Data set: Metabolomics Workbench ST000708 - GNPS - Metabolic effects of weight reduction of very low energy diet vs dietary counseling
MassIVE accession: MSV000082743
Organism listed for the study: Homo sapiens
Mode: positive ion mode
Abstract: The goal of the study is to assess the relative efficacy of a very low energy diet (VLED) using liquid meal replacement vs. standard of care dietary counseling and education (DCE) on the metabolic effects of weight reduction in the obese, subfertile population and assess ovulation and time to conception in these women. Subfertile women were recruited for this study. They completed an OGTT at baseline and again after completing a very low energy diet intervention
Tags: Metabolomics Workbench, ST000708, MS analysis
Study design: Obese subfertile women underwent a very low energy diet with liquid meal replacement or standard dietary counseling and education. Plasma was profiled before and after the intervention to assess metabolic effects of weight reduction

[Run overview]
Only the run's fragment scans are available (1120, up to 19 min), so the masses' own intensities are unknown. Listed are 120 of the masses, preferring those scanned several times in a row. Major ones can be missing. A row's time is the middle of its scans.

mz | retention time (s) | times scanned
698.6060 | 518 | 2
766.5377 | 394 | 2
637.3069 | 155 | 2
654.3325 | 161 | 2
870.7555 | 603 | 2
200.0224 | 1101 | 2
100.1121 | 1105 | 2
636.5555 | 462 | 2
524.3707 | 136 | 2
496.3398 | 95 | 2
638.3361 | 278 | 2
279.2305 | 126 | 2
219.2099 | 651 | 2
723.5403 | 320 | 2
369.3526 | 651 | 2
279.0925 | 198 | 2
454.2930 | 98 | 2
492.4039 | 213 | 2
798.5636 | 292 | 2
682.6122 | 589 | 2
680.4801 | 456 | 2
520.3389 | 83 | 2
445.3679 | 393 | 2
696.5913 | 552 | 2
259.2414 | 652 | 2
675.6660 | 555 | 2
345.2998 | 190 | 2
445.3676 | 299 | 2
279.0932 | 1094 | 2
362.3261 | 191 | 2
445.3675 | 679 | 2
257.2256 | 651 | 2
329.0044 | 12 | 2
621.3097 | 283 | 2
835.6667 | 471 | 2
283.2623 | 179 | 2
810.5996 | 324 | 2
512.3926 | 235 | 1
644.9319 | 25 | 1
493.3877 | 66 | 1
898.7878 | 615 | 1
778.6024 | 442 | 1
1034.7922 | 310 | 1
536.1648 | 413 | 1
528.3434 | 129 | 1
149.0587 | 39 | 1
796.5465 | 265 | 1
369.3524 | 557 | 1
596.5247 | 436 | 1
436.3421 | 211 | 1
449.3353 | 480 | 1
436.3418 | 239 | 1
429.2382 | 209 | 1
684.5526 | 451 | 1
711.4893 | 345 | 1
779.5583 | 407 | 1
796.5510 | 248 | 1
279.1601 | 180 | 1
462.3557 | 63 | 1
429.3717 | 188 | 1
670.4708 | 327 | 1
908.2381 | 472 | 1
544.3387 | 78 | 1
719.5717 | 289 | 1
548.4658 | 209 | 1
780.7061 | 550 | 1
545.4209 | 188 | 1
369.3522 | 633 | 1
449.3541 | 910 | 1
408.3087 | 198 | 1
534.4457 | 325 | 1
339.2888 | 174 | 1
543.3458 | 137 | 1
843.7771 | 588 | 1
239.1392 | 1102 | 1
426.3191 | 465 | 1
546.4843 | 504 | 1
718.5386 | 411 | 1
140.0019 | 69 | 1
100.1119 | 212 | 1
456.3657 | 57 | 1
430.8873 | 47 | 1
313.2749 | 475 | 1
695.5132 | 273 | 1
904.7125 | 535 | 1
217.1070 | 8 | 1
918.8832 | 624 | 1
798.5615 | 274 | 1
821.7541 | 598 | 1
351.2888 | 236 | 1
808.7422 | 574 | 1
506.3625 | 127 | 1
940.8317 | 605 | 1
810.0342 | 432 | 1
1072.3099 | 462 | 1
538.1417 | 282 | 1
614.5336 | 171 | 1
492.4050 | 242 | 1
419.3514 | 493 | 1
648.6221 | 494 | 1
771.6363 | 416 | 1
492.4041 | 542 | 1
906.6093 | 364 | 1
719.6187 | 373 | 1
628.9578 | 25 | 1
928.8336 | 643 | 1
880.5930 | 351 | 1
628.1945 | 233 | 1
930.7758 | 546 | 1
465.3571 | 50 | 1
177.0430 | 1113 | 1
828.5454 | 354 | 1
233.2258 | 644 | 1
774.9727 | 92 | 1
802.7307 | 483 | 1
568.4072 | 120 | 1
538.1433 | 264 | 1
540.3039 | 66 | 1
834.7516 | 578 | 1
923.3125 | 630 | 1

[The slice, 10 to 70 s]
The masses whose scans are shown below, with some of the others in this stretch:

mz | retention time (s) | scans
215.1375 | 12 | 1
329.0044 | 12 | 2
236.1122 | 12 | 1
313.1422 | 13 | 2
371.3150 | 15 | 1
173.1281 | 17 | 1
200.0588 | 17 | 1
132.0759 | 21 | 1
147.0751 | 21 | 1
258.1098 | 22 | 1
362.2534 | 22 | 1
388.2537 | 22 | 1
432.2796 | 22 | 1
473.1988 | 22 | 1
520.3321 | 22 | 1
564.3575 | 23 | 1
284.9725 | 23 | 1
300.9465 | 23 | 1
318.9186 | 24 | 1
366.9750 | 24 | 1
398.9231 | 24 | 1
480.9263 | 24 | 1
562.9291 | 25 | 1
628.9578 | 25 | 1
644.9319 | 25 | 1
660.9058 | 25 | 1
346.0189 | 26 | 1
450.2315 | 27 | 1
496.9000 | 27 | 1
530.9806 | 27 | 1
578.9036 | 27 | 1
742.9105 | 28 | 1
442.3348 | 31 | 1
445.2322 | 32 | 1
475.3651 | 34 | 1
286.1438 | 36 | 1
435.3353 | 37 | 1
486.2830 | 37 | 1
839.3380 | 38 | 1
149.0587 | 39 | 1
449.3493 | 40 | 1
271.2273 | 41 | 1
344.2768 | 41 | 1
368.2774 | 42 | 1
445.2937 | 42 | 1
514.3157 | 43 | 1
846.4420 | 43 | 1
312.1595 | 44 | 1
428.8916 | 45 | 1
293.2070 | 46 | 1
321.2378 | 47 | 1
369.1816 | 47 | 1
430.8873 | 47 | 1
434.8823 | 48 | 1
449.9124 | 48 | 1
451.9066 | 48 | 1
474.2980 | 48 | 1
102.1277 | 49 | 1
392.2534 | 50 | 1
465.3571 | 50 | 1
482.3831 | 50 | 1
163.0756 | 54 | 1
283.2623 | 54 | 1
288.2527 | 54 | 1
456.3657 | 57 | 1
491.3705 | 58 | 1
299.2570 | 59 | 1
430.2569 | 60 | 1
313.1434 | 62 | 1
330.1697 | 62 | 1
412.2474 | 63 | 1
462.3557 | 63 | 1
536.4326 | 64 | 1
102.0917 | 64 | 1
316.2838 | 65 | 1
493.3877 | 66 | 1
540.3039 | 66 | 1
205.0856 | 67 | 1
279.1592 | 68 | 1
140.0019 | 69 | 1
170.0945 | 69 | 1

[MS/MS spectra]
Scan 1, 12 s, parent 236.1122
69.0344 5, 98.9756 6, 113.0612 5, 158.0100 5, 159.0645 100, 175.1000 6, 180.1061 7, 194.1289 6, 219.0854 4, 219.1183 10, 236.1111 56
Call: Likely triacetin, CC(=O)OCC(COC(C)=O)OC(C)=O or a close isomer (C9H14O6, [M+NH4]+).
Candidates for C9H14O6 [M+NH4]+, with the chance of each:
  triacetin, CC(=O)OCC(COC(C)=O)OC(C)=O 39%
  other 61%
Peak formulas, by exact mass:
  m/z 236.1111 C9H18NO6+ precursor
  m/z 219.0854 C9H15O6+
  m/z 159.0645 C7H11O4+
  m/z 69.0344 C4H5O+

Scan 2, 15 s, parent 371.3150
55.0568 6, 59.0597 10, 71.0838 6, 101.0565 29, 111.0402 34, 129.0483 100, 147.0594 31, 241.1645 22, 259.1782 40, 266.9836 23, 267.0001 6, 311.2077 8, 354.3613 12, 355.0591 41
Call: The ion is C22H43O4+. A better scan would help confirm this.

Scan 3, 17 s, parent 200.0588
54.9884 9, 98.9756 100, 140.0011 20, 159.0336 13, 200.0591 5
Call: Reads as calcium adduct ion (CaC7H14NO3+).

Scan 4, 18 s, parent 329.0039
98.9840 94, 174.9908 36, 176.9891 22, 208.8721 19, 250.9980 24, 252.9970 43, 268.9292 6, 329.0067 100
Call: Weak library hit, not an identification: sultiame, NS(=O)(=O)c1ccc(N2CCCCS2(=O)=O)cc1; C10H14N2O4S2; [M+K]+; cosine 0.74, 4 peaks.

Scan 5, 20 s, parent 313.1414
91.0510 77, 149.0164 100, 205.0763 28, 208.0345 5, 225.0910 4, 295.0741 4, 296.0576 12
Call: Best ion formula, uncertain: C19H21O4+. Much of the strong signal is not assigned to this ion.

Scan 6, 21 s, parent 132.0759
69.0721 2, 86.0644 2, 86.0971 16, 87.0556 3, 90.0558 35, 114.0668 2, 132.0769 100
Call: Likely formula C4H9N3O2 ([M+H]+, ion C4H10N3O2+). Likely class: Carboxylic acids and derivatives.
Candidates for C4H9N3O2 [M+H]+, with the chance of each:
  Creatine, CN(CC(=O)O)C(=N)N 21%
  other 79%
Peak formulas, by exact mass:
  m/z 132.0769 C4H10N3O2+ precursor
  m/z 114.0668 C4H8N3O+
  m/z 90.0558 C3H8NO2+
  m/z 87.0556 C3H7N2O+

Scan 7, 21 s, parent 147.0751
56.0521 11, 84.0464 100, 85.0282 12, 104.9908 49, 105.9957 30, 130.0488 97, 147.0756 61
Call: Mass differences fit NH3 to 130.0488. Small ions: 85.0282 C4H5O2+.

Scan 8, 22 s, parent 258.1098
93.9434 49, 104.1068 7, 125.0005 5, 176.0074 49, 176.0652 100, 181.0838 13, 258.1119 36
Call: The ion is C8H21NO6P+. Much of the strong signal is not assigned to this ion.

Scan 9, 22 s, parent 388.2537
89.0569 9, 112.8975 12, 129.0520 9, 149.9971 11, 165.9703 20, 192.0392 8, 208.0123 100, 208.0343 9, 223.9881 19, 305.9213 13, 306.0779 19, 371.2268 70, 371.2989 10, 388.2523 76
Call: The ion is C16H38NO9+. A better scan would help confirm this.

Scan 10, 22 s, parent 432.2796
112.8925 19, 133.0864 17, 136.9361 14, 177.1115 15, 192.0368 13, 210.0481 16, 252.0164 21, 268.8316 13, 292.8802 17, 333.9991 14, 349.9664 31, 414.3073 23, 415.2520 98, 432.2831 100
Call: Best ion formula, uncertain: C18H42NO10+. A better scan would help confirm this.

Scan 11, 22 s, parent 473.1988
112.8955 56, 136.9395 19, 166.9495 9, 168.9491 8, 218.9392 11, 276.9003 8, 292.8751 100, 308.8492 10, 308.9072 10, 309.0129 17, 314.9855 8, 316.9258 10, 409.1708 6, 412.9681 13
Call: Best ion formula, uncertain: C20H34NaO11+. This ion alone may not settle the call.

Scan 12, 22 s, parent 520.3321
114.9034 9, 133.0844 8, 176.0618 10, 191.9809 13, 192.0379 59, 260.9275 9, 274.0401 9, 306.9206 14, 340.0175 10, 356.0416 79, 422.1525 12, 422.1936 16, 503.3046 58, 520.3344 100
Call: Best ion formula, uncertain: C22H50NO12+. A better scan would help confirm this.

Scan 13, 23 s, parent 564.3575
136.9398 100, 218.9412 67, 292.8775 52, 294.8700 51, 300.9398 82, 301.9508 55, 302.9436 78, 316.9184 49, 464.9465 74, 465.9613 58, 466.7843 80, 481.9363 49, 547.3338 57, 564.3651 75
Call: Best ion formula, uncertain: C24H54NO13+. A better scan would help confirm this.

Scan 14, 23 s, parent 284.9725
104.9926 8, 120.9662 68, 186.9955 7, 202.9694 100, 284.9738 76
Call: Likely inorganic or metal-containing ion.

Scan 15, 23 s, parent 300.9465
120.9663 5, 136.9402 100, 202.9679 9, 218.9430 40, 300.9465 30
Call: Likely inorganic or metal-containing ion.

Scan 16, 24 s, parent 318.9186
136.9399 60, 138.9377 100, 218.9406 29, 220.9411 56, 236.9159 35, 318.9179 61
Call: Likely inorganic or metal-containing ion.

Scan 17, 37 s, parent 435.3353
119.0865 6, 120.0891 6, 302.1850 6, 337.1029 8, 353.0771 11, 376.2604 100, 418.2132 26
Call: Mass differences fit C3H9N to 376.2604. Small ions: 119.0865 C9H11+.

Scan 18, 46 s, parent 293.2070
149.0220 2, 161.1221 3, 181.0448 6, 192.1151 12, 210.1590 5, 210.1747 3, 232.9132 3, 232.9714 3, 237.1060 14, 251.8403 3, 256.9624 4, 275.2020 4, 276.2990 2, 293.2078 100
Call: Best ion formula, uncertain: C16H30NaO3+. This ion alone may not settle the call.

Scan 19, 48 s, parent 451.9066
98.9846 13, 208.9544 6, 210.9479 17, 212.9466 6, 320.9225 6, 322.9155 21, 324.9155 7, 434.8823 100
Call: Likely inorganic or metal-containing ion.

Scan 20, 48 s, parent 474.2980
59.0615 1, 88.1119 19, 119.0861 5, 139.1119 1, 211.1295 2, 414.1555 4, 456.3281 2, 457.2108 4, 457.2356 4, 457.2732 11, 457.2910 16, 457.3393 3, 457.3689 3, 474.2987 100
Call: Mass differences fit NH3 to 457.2732. Small ions: 119.0861 C9H11+, 88.1119 C5H14N+, 59.0615 C2H7N2+.

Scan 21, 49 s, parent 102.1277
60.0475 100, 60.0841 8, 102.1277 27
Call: Best ion formula, uncertain: C6H16N+. Much of the strong signal is not assigned to this ion.

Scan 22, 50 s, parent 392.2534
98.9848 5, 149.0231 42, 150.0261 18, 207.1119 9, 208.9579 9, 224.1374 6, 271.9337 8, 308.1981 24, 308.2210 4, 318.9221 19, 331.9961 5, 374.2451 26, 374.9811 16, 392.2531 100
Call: Likely formula C21H33N3O4 ([M+H]+, ion C21H34N3O4+). Likely class: Benzene and substituted derivatives. A better scan would help confirm this.
Peak formulas, by exact mass:
  m/z 392.2531 C21H34N3O4+ precursor
  m/z 374.2451 C21H32N3O3+
  m/z 308.2210 C18H30NO3+
  m/z 207.1119 C11H15N2O2+
  m/z 149.0231 C8H5O3+

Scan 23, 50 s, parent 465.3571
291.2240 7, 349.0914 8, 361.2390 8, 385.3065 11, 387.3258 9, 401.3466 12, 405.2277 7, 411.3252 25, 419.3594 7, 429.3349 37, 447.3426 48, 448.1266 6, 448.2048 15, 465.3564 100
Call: The ion is C28H49O5+.

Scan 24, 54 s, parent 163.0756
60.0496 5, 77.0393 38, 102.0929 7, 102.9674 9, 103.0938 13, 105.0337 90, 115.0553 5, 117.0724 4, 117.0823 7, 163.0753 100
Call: Likely formula C10H10O2 ([M+H]+, ion C10H11O2+). A better scan would help confirm this.
Candidates for C10H10O2 [M+H]+, with the chance of each:
  [6-(2-methoxyethenyl)cyclohexa-2,4-dien-1-ylidene]methanone, COC=CC1C=CC=CC1=C=O 11%
  1-(7-methoxycyclohepta-1,3,4,6-tetraen-1-yl)ethanone, COC1=CC=C=CC=C1C(C)=O 10%
  Benzoylacetone, CC(=O)CC(=O)c1ccccc1 8%
  cyclopropyl benzoate, O=C(OC1CC1)c1ccccc1 3%
  other 68%
Peak formulas, by exact mass:
  m/z 163.0753 C10H11O2+ precursor
  m/z 115.0553 C9H7+
  m/z 105.0337 C7H5O+
  m/z 77.0393 C6H5+

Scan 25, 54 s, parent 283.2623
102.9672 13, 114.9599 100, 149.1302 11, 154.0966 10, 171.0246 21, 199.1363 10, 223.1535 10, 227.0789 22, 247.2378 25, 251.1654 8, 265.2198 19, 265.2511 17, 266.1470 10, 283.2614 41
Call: Best ion formula, uncertain: C18H35O2+. A better scan would help confirm this.

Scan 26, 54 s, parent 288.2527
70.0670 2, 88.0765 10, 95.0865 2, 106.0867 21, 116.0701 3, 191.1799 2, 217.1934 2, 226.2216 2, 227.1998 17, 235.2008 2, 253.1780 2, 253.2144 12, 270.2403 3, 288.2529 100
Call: Likely Lauryl diethanolamide, CCCCCCCCCCCC(=O)N(CCO)CCO or a close isomer (C16H33NO3, [M+H]+). Likely class: Fatty Acyls.
Peak formulas, by exact mass:
  m/z 288.2529 C16H34NO3+ precursor
  m/z 253.2144 C16H29O2+
  m/z 227.1998 C14H27O2+
  m/z 217.1934 C16H25+
  m/z 191.1799 C14H23+
  m/z 116.0701 C5H10NO2+
  m/z 106.0867 C4H12NO2+
  m/z 95.0865 C7H11+
  m/z 88.0765 C4H10NO+

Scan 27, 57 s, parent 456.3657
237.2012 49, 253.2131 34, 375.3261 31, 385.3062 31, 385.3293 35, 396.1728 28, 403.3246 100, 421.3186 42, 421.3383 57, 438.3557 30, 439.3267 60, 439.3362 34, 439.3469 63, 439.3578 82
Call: Mass differences fit H2O to 438.3557.

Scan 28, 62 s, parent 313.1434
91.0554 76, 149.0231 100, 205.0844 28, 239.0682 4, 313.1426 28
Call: The ion is C19H21O4+. Likely class: Benzene and substituted derivatives.
Peak formulas, by exact mass:
  m/z 313.1426 C19H21O4+ precursor
  m/z 205.0844 C12H13O3+
  m/z 149.0231 C8H5O3+
  m/z 91.0554 C7H7+

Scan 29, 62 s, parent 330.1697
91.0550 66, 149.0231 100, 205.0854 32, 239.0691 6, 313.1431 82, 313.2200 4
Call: Benzyl butyl phthalate, CCCCOC(=O)c1ccccc1C(=O)OCc1ccccc1 or a close isomer (C19H20O4, [M+NH4]+). Likely class: Benzene and substituted derivatives.
Peak formulas, by exact mass:
  m/z 313.1431 C19H21O4+
  m/z 205.0854 C12H13O3+
  m/z 149.0231 C8H5O3+
  m/z 91.0550 C7H7+

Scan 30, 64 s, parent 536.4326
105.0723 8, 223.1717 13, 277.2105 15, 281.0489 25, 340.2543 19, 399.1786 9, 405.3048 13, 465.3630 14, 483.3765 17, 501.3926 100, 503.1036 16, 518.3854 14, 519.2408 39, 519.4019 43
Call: Best ion formula, uncertain: C32H58NO5+. A better scan would help confirm this.

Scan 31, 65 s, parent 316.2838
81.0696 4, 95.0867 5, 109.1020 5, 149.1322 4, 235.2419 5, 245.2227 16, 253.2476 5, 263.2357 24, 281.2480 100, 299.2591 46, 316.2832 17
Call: Likely formula C18H34O3 ([M+NH4]+, ion C18H38NO3+). Likely class: Fatty Acyls.
Candidates for C18H34O3 [M+NH4]+, with the chance of each:
  10-Oxooctadecanoic acid, CCCCCCCCC(=O)CCCCCCCCC(=O)O 19%
  FA 18:1+1O, CCCCCCCCC1OC1CCCCCCCC(=O)O 13%
  9-Oxooctadecanoic acid, CCCCCCCCCC(=O)CCCCCCCC(=O)O 10%
  8-oxo-octadecanoic acid, CCCCCCCCCCC(=O)CCCCCCC(=O)O 3%
  12-Oxooctadecanoic acid, CCCCCCC(=O)CCCCCCCCCCC(=O)O 3%
  other 52%
Peak formulas, by exact mass:
  m/z 316.2832 C18H38NO3+ precursor
  m/z 299.2591 C18H35O3+
  m/z 281.2480 C18H33O2+
  m/z 263.2357 C18H31O+
  m/z 235.2419 C17H31+
  m/z 149.1322 C11H17+
  m/z 109.1020 C8H13+
  m/z 95.0867 C7H11+
  m/z 81.0696 C6H9+

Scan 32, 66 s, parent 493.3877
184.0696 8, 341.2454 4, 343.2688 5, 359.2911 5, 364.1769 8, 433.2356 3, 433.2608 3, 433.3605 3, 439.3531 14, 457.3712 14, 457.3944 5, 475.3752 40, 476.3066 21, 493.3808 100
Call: Mass differences fit H2O to 475.3752, 3 H2O to 439.3531.

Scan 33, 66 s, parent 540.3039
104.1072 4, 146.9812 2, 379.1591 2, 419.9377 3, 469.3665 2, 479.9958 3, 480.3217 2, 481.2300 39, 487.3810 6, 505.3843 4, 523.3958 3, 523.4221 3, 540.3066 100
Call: Tentatively the lipid LPC 18:3 (C26H48NO7P, [M+Na]+). This ion alone may not settle the call.
Peak formulas, by exact mass:
  m/z 540.3066 C26H48NNaO7P+ precursor
  m/z 481.2300 C23H39NaO7P+
  m/z 146.9812 C2H5NaO4P+
  m/z 104.1072 C5H14NO+

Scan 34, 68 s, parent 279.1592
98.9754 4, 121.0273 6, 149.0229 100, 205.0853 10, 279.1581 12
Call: Likely formula C16H22O4 ([M+H]+, ion C16H23O4+). Likely class: Benzene and substituted derivatives.
Peak formulas, by exact mass:
  m/z 279.1581 C16H23O4+ precursor
  m/z 205.0853 C12H13O3+
  m/z 149.0229 C8H5O3+
  m/z 121.0273 C7H5O2+

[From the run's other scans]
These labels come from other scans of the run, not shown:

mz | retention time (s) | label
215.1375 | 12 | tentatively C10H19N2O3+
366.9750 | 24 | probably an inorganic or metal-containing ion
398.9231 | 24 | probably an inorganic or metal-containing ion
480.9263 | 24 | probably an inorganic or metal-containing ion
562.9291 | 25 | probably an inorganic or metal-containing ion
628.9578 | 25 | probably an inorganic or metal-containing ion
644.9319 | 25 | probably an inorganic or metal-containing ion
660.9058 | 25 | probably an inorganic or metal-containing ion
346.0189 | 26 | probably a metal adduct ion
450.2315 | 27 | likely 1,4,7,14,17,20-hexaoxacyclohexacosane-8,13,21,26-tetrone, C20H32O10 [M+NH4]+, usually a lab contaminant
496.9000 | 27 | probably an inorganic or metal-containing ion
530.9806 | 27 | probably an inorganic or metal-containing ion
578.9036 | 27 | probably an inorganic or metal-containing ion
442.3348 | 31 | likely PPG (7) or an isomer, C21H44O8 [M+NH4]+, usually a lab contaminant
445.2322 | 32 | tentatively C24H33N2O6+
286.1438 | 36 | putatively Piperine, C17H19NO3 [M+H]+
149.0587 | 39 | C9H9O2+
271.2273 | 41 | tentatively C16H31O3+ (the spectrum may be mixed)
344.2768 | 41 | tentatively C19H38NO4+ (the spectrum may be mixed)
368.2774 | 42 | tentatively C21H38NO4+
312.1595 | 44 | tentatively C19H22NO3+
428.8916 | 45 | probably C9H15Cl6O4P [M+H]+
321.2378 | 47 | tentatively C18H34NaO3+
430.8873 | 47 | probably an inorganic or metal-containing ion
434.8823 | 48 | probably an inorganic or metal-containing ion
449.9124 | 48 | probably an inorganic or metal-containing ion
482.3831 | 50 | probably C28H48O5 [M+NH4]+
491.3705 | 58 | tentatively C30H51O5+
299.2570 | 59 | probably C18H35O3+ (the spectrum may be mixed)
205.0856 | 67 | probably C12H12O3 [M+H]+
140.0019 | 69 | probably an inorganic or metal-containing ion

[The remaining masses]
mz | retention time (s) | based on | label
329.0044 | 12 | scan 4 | unlabelled
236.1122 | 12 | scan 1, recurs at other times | likely triacetin or an isomer, C9H14O6 [M+NH4]+ (perhaps background, or a peak's tail)
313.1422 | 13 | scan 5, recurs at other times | tentatively C19H21O4+ (the spectrum may be mixed) (perhaps background, or a peak's tail)
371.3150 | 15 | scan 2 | probably C22H43O4+
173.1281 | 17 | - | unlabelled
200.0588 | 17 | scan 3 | probably a calcium adduct ion
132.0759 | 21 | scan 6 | probably C4H9N3O2 [M+H]+
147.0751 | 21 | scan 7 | unlabelled
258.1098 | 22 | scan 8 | probably C8H21NO6P+ (the spectrum may be mixed)
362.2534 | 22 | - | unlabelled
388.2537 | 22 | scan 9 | probably C16H38NO9+
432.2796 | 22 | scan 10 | tentatively C18H42NO10+
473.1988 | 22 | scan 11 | tentatively C20H34NaO11+
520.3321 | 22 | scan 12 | tentatively C22H50NO12+
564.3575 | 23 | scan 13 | tentatively C24H54NO13+
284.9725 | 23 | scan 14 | probably an inorganic or metal-containing ion
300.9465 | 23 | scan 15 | probably an inorganic or metal-containing ion
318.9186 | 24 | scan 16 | probably an inorganic or metal-containing ion
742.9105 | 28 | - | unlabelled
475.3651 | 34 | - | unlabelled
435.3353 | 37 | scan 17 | unlabelled
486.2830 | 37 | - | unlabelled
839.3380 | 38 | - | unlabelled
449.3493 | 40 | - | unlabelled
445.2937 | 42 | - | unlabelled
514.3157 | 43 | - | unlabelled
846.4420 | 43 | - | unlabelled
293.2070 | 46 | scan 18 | tentatively C16H30NaO3+
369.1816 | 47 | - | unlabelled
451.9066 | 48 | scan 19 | probably an inorganic or metal-containing ion
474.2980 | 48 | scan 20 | unlabelled
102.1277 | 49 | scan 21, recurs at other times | tentatively C6H16N+ (the spectrum may be mixed) (perhaps background, or a peak's tail)
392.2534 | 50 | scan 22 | probably C21H33N3O4 [M+H]+
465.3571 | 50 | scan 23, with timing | probably [M+H]+ of the molecule that gives 482.3831 (C28H48O5)
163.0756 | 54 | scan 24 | probably C10H10O2 [M+H]+
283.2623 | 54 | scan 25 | tentatively C18H35O2+
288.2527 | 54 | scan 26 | likely Lauryl diethanolamide or an isomer, C16H33NO3 [M+H]+, usually a lab contaminant
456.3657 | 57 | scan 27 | unlabelled
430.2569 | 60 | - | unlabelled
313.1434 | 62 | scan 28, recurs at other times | C19H21O4+ (perhaps background, or a peak's tail)
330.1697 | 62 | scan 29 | Benzyl butyl phthalate or an isomer, C19H20O4 [M+NH4]+, usually a lab contaminant
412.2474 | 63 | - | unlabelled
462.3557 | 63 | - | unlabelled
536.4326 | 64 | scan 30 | tentatively C32H58NO5+
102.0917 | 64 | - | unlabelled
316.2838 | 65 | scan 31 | probably C18H34O3 [M+NH4]+
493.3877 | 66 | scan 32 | unlabelled
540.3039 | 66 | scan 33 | tentatively LPC 18:3, C26H48NO7P [M+Na]+
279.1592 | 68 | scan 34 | probably C16H22O4 [M+H]+
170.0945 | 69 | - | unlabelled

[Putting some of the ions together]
- At 50 s, 2 masses probably come from one molecule, C28H48O5: 482.3831 [M+NH4]+ and 465.3571 [M+H]+.